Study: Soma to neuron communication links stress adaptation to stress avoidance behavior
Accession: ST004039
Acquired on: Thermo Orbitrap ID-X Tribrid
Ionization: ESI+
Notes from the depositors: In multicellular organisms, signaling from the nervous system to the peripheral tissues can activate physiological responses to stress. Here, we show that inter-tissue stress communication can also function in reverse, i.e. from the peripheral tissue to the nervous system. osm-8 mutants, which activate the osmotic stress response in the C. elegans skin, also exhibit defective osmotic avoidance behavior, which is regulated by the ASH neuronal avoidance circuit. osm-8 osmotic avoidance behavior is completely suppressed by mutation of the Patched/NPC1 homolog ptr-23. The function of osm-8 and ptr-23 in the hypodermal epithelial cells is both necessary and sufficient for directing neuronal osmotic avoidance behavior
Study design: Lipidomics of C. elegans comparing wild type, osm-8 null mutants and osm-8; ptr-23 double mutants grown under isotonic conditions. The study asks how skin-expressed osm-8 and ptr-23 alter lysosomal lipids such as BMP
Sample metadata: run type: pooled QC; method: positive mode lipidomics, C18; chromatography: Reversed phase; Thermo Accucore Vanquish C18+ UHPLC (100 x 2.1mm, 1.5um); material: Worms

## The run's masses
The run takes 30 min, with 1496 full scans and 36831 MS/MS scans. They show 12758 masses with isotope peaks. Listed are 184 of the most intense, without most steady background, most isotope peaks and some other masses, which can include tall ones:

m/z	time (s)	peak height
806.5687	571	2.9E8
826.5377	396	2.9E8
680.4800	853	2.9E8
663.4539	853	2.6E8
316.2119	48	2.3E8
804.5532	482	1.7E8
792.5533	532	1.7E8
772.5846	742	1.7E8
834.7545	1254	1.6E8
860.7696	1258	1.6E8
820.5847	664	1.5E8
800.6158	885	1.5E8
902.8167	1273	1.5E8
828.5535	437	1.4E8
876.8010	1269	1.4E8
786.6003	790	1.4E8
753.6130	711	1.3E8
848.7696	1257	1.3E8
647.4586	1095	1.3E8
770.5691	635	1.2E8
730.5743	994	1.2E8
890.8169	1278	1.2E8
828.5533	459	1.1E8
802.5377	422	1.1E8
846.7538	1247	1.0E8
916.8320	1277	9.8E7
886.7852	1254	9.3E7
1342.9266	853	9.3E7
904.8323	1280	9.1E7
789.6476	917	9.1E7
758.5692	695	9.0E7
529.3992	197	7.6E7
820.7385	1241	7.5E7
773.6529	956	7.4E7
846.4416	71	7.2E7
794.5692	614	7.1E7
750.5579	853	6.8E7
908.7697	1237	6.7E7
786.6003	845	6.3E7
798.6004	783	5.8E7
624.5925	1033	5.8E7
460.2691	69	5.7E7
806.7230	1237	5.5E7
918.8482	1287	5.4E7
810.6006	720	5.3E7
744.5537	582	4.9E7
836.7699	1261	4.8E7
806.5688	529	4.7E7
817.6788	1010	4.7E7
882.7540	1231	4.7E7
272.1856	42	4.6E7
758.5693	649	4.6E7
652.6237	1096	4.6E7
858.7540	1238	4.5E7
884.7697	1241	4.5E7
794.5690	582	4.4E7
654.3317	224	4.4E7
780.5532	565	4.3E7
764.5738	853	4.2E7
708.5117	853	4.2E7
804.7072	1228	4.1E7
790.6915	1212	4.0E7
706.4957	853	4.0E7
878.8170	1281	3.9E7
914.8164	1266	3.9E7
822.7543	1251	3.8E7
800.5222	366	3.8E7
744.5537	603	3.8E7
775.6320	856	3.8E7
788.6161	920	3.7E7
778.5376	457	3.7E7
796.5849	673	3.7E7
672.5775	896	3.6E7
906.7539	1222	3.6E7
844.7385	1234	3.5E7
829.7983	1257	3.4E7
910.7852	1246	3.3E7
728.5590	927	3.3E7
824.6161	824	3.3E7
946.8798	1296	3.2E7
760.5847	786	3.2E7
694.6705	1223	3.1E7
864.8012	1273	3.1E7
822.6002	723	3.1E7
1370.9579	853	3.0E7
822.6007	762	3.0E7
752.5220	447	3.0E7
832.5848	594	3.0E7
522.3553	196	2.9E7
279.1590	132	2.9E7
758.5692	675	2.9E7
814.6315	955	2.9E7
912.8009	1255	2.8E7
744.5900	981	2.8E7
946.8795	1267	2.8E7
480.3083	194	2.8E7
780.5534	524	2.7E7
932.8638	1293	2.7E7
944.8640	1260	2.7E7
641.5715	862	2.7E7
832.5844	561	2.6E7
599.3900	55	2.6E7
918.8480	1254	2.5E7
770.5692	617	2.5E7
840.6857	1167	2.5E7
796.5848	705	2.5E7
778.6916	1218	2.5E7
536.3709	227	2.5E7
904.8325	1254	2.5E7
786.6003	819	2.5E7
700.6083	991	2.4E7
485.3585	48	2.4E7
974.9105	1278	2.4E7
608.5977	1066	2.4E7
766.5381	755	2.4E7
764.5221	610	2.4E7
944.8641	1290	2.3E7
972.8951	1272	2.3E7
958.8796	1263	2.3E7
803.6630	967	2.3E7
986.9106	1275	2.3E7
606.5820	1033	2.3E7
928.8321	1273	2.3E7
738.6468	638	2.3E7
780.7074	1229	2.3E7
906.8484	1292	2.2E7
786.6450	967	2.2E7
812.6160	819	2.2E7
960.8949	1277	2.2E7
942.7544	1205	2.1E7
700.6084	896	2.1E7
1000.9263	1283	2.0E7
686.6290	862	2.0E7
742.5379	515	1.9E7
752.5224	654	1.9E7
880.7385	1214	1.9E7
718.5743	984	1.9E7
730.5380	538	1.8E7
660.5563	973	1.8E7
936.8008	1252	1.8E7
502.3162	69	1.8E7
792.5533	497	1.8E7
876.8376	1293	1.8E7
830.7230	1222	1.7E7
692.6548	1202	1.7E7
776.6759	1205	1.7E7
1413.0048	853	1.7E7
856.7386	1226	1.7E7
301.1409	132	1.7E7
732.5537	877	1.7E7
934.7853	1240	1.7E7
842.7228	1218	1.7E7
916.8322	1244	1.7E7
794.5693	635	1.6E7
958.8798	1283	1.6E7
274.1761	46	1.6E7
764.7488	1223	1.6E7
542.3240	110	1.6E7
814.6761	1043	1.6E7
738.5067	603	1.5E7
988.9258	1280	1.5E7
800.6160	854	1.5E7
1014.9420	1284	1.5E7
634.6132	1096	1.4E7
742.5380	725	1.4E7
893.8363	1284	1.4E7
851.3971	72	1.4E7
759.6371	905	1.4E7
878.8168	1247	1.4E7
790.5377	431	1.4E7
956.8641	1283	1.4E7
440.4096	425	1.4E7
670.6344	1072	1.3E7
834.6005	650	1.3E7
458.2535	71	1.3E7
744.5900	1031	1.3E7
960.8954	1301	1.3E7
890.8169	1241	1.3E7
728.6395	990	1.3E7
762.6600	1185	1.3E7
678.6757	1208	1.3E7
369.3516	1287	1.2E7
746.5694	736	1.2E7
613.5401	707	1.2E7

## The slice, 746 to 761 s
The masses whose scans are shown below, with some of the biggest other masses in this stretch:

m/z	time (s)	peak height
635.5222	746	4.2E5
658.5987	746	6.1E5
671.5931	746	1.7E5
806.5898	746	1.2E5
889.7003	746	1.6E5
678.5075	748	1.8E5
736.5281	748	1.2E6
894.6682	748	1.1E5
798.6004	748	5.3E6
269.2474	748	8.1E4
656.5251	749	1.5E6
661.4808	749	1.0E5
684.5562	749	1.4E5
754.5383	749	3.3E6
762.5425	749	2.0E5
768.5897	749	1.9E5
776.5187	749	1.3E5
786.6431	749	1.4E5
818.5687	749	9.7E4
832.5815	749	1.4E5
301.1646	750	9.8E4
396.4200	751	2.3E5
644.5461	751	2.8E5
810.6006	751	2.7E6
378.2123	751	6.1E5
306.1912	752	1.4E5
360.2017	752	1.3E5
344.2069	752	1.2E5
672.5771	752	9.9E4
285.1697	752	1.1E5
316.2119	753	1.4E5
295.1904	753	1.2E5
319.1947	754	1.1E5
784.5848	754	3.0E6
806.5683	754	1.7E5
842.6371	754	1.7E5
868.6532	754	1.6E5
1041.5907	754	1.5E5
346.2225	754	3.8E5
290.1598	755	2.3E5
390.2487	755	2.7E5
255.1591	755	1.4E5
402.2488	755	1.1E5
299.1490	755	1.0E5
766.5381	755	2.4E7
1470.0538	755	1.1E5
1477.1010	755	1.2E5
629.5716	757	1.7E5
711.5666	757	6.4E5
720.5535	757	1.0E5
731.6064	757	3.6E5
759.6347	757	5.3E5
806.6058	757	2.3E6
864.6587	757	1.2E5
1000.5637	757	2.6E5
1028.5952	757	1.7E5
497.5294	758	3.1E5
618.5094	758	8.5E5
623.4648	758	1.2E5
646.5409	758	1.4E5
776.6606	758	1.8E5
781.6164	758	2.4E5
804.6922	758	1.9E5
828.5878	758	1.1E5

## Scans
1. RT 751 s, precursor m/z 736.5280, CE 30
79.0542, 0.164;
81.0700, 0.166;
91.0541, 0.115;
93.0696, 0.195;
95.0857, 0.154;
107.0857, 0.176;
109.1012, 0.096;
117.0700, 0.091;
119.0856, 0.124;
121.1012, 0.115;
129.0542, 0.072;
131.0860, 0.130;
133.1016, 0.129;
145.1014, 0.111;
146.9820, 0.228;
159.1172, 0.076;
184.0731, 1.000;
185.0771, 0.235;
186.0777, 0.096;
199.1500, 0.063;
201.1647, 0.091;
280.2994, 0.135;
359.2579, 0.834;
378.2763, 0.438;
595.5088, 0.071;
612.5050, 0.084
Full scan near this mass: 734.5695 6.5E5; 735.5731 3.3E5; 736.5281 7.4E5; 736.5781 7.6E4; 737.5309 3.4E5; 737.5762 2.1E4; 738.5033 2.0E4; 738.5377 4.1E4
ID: Ion formula C42H75NO7P+; adduct and structure open. (p = 0.98). Likely class: Glycerophospholipids.
Peaks:
79.0542 C6H7+
81.0700 C6H9+
91.0541 C7H7+
93.0696 C7H9+
95.0857 C7H11+
107.0857 C8H11+
109.1012 C8H13+
117.0700 C9H9+
119.0856 C9H11+
121.1012 C9H13+
129.0542 C6H9O3+
131.0860 C10H11+
133.1016 C10H13+
145.1014 C11H13+
159.1172 C12H15+
184.0731 C5H15NO4P+
280.2994 C19H38N+
359.2579 C23H35O3+
378.2763 C19H41NO4P+
595.5088 C40H67O3+ (C2H8NO4P lost)

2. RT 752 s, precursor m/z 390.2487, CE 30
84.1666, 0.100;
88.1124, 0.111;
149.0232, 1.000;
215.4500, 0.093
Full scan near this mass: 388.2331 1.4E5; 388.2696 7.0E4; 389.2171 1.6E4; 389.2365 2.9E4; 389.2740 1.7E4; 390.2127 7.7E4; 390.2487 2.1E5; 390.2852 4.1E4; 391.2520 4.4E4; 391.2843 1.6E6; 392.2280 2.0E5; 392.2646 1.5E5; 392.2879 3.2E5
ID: Tentative composition C19H36NO7+. Another ion of the same compound would help confirm this. (p = 0.86).
Peaks:
88.1124 C5H14N+
149.0232 C8H5O3+

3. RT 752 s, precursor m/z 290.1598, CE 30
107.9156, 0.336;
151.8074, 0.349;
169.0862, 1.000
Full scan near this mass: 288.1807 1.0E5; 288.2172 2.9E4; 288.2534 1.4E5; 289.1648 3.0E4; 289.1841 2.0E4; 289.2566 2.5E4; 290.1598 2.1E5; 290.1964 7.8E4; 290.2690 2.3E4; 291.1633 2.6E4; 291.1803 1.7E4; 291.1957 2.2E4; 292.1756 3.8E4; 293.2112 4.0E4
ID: Tentative composition C13H24NO6+. (p = 0.84).
Peaks:
169.0862 C9H13O3+ (C4H11NO3 lost)

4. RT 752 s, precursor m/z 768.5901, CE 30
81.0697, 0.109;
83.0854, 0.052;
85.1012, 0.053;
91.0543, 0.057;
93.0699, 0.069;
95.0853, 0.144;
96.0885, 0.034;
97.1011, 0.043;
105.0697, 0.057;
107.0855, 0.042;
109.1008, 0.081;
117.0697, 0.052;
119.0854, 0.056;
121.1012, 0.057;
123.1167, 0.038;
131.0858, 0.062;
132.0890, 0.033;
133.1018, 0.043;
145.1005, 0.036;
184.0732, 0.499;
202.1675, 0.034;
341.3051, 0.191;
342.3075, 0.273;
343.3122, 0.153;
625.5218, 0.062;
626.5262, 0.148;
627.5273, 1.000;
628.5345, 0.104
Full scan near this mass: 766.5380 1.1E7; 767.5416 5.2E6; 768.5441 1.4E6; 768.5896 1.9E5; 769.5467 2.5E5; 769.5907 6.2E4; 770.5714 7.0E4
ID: Tentative composition C44H83NO7P+. (p = 0.57) The spectrum may be mixed.
Peaks:
81.0697 C6H9+
83.0854 C6H11+
85.1012 C6H13+
91.0543 C7H7+
93.0699 C7H9+
95.0853 C7H11+
97.1011 C7H13+
105.0697 C8H9+
107.0855 C8H11+
109.1008 C8H13+
117.0697 C9H9+
119.0854 C9H11+
121.1012 C9H13+
131.0858 C10H11+
133.1018 C10H13+
184.0732 C5H15NO4P+
341.3051 C21H41O3+
626.5262 C37H73NO4P+ (C7H10O3 lost)

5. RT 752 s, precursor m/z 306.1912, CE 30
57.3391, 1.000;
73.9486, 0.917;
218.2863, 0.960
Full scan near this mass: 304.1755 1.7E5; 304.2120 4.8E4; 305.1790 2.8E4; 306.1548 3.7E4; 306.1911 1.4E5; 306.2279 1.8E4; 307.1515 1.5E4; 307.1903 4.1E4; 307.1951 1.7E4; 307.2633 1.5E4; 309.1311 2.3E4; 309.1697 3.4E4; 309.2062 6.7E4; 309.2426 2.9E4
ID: Tentative composition C14H28NO6+. Another ion of the same compound would help confirm this. Some main peaks are unassigned, so the spectrum may be mixed.

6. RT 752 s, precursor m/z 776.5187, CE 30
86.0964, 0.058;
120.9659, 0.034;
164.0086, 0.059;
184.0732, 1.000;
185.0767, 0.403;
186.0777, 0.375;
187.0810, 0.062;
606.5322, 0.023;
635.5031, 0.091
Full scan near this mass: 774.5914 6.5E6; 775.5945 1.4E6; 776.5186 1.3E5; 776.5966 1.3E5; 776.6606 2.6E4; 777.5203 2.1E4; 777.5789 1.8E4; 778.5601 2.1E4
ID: Tentative composition C42H76NNaO8P+. (p = 0.82) The spectrum may be mixed.
Peaks:
86.0964 C5H12N+
164.0086 C2H8NNaO4P+

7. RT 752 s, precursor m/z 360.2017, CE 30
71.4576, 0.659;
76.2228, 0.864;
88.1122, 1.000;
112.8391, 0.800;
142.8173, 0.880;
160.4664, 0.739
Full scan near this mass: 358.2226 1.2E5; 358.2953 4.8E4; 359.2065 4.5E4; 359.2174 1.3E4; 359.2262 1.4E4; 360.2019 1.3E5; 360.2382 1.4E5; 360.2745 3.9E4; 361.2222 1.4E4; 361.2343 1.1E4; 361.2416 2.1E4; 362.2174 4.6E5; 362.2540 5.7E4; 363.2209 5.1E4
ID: Tentative composition C17H30NO7+. Another ion of the same compound would help confirm this. Some main peaks are unassigned, so the spectrum may be mixed. The spectrum may be mixed.

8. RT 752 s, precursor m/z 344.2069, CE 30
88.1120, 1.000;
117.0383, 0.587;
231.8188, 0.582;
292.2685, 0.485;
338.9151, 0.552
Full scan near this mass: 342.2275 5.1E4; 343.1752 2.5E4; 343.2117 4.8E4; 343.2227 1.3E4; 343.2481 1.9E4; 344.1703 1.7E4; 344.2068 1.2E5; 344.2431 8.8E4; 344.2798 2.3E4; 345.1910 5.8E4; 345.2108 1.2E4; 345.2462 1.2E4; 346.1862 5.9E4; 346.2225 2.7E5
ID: Tentative composition C17H30NO6+. Another ion of the same compound would help confirm this. Some main peaks are unassigned, so the spectrum may be mixed. The spectrum may be mixed.

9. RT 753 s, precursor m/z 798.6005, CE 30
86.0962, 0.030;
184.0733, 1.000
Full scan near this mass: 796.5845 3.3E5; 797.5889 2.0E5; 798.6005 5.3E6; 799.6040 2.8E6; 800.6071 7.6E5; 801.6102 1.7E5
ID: Tentative composition C45H85NO8P+.
Peaks:
184.0733 C5H15NO4P+

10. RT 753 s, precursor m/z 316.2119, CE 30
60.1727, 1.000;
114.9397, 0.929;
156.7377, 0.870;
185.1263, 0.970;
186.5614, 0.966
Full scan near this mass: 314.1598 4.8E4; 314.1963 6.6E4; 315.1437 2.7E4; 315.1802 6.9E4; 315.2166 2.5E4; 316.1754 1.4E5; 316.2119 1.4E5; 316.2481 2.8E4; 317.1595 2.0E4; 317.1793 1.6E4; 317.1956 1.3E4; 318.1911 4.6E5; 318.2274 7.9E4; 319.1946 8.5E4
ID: Tentative composition C16H30NO5+. A better scan would help confirm this. Some main peaks are unassigned, so the spectrum may be mixed. The spectrum may be mixed.

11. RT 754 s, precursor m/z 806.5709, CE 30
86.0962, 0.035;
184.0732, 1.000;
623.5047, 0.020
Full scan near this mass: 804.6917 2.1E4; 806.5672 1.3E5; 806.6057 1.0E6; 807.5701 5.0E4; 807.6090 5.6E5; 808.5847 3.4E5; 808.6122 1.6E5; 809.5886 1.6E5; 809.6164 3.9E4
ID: [M+H]+ of PC 38:6, C46H80NO8P. (p = 0.96).
Peaks:
184.0732 C5H15NO4P+

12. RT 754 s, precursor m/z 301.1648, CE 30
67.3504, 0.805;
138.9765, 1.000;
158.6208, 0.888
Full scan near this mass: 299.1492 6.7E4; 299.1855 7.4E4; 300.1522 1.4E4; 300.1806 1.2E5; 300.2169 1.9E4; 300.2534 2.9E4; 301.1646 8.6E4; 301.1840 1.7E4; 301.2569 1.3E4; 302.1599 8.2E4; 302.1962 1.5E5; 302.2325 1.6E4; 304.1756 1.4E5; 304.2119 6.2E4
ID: Tentative composition C15H25O6+. Another ion of the same compound would help confirm this. Some main peaks are unassigned, so the spectrum may be mixed.

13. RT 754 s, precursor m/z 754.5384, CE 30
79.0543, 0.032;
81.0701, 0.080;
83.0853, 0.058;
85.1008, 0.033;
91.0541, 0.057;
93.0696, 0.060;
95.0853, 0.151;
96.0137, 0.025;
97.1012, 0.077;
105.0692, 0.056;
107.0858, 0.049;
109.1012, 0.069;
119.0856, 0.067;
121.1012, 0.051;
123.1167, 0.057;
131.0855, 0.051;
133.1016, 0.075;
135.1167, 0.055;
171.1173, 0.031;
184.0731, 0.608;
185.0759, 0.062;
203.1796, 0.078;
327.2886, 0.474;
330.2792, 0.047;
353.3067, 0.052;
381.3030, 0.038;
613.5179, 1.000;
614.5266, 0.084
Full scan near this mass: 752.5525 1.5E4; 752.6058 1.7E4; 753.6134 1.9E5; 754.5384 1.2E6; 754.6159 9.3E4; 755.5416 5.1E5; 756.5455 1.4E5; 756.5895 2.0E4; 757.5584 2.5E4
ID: Ion formula C42H77NO8P+; adduct and structure open. (p = 1.00). Likely class: Glycerophospholipids.
Peaks:
81.0701 C6H9+
83.0853 C6H11+
91.0541 C7H7+
93.0696 C7H9+
95.0853 C7H11+
97.1012 C7H13+
105.0692 C8H9+
107.0858 C8H11+
109.1012 C8H13+
119.0856 C9H11+
121.1012 C9H13+
123.1167 C9H15+
131.0855 C10H11+
133.1016 C10H13+
135.1167 C10H15+
184.0731 C5H15NO4P+
203.1796 C15H23+
327.2886 C20H39O3+
330.2792 C22H36NO+
613.5179 C40H69O4+ (C2H8NO4P lost)
614.5266 C36H73NO4P+ (C6H4O4 lost)

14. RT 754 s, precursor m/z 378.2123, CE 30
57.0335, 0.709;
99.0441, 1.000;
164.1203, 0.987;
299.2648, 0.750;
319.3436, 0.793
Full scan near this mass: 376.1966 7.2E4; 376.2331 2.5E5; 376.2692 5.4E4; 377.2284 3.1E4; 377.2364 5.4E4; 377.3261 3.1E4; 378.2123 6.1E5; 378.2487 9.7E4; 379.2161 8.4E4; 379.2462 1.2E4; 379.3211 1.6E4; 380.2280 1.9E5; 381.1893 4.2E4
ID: Likely formula C17H28O8 ([M+NH4]+, ion C17H32NO8+). A better scan would help confirm this. (p = 0.86).
Possible structures for C17H28O8 [M+NH4]+ (probability):
C(OCC(COCC1CO1)(COCC1CO1)COCC1CO1)C1CO1: 34%
CCC(=O)OCC(COC(=O)CC)(COC(=O)CC)COC(=O)CC: 5%
other: 61%
Peaks:
57.0335 C3H5O+
99.0441 C5H7O2+
164.1203 C11H16O+•

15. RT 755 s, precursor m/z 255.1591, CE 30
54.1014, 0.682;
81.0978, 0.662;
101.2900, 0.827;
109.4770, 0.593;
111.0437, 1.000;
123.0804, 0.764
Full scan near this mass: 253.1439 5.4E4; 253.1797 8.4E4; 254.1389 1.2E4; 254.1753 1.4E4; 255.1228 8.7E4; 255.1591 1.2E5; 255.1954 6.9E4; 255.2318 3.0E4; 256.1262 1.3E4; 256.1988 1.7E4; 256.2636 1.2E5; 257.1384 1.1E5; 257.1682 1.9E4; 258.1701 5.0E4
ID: Tentative composition C14H23O4+. Some main peaks are unassigned, so the spectrum may be mixed. The spectrum may be mixed.

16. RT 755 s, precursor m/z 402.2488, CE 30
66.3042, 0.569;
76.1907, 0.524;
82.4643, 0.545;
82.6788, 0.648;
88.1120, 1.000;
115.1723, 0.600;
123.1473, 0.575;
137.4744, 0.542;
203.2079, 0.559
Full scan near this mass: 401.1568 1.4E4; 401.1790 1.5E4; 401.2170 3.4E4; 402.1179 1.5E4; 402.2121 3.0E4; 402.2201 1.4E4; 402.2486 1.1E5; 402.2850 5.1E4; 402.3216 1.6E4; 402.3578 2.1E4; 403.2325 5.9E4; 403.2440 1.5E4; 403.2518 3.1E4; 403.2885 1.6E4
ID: Tentative composition C20H36NO7+. Another ion of the same compound would help confirm this. Some main peaks are unassigned, so the spectrum may be mixed. The spectrum may be mixed.

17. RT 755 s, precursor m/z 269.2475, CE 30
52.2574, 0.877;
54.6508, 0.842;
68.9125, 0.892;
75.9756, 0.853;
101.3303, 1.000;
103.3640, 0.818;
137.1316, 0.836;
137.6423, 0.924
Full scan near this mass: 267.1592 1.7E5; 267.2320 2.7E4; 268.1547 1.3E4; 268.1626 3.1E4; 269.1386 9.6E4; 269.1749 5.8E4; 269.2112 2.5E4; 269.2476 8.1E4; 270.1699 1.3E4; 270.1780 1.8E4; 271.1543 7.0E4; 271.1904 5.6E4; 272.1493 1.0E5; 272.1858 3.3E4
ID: Tentative composition C17H33O2+. A better scan would help confirm this. Some main peaks are unassigned, so the spectrum may be mixed. The spectrum may be mixed.

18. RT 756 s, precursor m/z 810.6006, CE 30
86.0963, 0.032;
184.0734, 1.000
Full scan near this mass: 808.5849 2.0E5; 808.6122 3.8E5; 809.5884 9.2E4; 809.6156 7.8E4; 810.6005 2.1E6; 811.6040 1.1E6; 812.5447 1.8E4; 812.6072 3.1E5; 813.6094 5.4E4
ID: [M+H]+ of PC 38:4, C46H84NO8P. (p = 0.98).
Peaks:
184.0734 C5H15NO4P+

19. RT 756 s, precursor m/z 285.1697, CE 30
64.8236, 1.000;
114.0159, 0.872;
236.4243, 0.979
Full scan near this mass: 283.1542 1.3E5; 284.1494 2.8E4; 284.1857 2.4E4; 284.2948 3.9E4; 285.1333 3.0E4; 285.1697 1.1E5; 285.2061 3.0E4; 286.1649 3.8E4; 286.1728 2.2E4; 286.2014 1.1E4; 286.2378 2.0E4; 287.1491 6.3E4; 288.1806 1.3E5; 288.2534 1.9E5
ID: Tentative composition C15H25O5+. Another ion of the same compound would help confirm this. Some main peaks are unassigned, so the spectrum may be mixed.

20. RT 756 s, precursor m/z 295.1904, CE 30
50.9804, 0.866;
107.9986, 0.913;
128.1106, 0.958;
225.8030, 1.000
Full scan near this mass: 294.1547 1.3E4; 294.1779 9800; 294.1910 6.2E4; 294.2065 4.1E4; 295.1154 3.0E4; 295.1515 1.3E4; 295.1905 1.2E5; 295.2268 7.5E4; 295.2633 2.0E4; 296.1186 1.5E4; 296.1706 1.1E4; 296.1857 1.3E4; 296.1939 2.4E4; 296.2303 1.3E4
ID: Tentative composition C17H27O4+. A better scan would help confirm this. Some main peaks are unassigned, so the spectrum may be mixed. The spectrum may be mixed.

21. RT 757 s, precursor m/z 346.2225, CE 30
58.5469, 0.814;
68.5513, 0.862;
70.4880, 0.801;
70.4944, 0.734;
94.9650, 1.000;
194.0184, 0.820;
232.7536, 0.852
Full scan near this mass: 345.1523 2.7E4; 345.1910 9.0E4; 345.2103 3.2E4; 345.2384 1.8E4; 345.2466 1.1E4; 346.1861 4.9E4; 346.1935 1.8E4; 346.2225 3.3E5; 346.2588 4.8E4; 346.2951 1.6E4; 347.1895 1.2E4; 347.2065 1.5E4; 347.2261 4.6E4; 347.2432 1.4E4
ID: Tentative composition C17H32NO6+. A better scan would help confirm this. Some main peaks are unassigned, so the spectrum may be mixed.

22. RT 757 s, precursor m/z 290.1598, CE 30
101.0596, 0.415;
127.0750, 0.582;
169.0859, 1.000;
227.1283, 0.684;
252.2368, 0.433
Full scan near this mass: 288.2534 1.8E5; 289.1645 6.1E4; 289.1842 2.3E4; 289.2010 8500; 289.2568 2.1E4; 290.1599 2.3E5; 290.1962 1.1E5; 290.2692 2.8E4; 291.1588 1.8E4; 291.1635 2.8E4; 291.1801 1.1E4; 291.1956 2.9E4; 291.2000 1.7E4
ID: Ion formula C13H24NO6+; adduct and structure open. (p = 0.93).
Peaks:
101.0596 C5H9O2+ (C8H15NO4 lost)
127.0750 C7H11O2+ (C6H13NO4 lost)
169.0859 C9H13O3+ (C4H11NO3 lost)
227.1283 C12H19O4+ (CH5NO2 lost)

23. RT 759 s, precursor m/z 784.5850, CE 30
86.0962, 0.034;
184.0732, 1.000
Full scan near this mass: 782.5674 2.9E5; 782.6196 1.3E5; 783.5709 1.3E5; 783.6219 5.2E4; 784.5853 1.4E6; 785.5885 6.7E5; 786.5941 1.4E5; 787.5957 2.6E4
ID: [M+H]+ of PC 36:3, C44H82NO8P. (p = 0.94).
Peaks:
184.0732 C5H15NO4P+

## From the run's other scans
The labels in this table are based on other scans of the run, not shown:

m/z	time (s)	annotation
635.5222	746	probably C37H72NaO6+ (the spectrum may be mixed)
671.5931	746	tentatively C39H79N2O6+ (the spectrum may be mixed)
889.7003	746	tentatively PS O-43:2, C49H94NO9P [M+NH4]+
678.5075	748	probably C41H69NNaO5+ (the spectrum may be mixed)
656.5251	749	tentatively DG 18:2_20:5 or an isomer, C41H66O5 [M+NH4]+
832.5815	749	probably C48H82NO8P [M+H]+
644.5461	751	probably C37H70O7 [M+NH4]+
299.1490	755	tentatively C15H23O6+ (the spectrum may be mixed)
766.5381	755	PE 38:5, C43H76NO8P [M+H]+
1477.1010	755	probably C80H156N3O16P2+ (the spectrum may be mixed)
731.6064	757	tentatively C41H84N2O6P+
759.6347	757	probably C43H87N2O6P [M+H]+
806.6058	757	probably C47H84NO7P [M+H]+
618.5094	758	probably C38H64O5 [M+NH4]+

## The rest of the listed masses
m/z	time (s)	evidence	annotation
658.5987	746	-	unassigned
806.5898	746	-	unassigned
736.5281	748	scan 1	C42H75NO7P+
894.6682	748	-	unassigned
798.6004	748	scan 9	tentatively C45H85NO8P+
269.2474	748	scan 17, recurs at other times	tentatively C17H33O2+ (the spectrum may be mixed) (perhaps background, or a peak's tail)
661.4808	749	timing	probably [M+Na]+ of the molecule that gives 656.5251 (tentatively DG 18:2_20:5 or an isomer)
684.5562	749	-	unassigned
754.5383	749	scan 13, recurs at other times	C42H77NO8P+ (perhaps background, or a peak's tail)
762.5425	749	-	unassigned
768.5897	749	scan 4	tentatively C44H83NO7P+ (the spectrum may be mixed)
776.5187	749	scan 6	tentatively C42H76NNaO8P+ (the spectrum may be mixed)
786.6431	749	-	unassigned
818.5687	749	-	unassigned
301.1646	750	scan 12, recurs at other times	tentatively C15H25O6+ (the spectrum may be mixed) (perhaps background, or a peak's tail)
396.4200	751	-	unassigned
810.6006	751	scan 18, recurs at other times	PC 38:4, C46H84NO8P [M+H]+ (perhaps background, or a peak's tail)
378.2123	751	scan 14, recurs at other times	probably C17H28O8 [M+NH4]+ (perhaps background, or a peak's tail)
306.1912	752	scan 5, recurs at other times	tentatively C14H28NO6+ (the spectrum may be mixed) (perhaps background, or a peak's tail)
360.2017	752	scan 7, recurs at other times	tentatively C17H30NO7+ (the spectrum may be mixed) (perhaps background, or a peak's tail)
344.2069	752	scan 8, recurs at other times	tentatively C17H30NO6+ (the spectrum may be mixed) (perhaps background, or a peak's tail)
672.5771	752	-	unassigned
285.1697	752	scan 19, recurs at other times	tentatively C15H25O5+ (the spectrum may be mixed) (perhaps background, or a peak's tail)
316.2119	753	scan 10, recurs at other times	tentatively C16H30NO5+ (the spectrum may be mixed) (perhaps background, or a peak's tail)
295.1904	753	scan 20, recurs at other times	tentatively C17H27O4+ (the spectrum may be mixed) (perhaps background, or a peak's tail)
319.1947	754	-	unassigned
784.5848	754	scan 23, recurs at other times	PC 36:3, C44H82NO8P [M+H]+ (perhaps background, or a peak's tail)
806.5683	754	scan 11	PC 38:6, C46H80NO8P [M+H]+
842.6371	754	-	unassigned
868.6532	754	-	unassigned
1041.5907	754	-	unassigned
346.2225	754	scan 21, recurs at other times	tentatively C17H32NO6+ (the spectrum may be mixed) (perhaps background, or a peak's tail)
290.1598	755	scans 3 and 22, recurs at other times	tentatively C13H24NO6+ (perhaps background, or a peak's tail)
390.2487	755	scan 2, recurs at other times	tentatively C19H36NO7+ (perhaps background, or a peak's tail)
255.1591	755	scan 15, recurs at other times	tentatively C14H23O4+ (the spectrum may be mixed) (perhaps background, or a peak's tail)
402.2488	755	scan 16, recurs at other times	tentatively C20H36NO7+ (the spectrum may be mixed) (perhaps background, or a peak's tail)
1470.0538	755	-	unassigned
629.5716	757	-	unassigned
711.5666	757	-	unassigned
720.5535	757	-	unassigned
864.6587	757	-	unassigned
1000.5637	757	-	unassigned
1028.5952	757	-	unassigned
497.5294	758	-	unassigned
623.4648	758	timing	probably [M+Na]+ of the molecule that gives 618.5094 (C38H64O5)
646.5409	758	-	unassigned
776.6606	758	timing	probably [M+NH4]+ of the molecule that gives 759.6347 (C43H87N2O6P)
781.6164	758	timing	probably [M+Na]+ of the molecule that gives 759.6347 (C43H87N2O6P)
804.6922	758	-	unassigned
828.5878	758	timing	probably [M+Na]+ of the molecule that gives 806.6058 (C47H84NO7P)

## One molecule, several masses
- At 749 s, 2 masses probably come from one molecule, tentatively DG 18:2_20:5 or an isomer (C41H66O5): 656.5251 [M+NH4]+ and 661.4808 [M+Na]+.
- At 757 s, 2 masses probably come from one molecule, C47H84NO7P: 806.6058 [M+H]+ and 828.5878 [M+Na]+.
- At 757 s, 3 masses probably come from one molecule, C43H87N2O6P: 759.6347 [M+H]+, 781.6164 [M+Na]+ and 776.6606 [M+NH4]+.
- At 758 s, 2 masses probably come from one molecule, C38H64O5: 618.5094 [M+NH4]+ and 623.4648 [M+Na]+.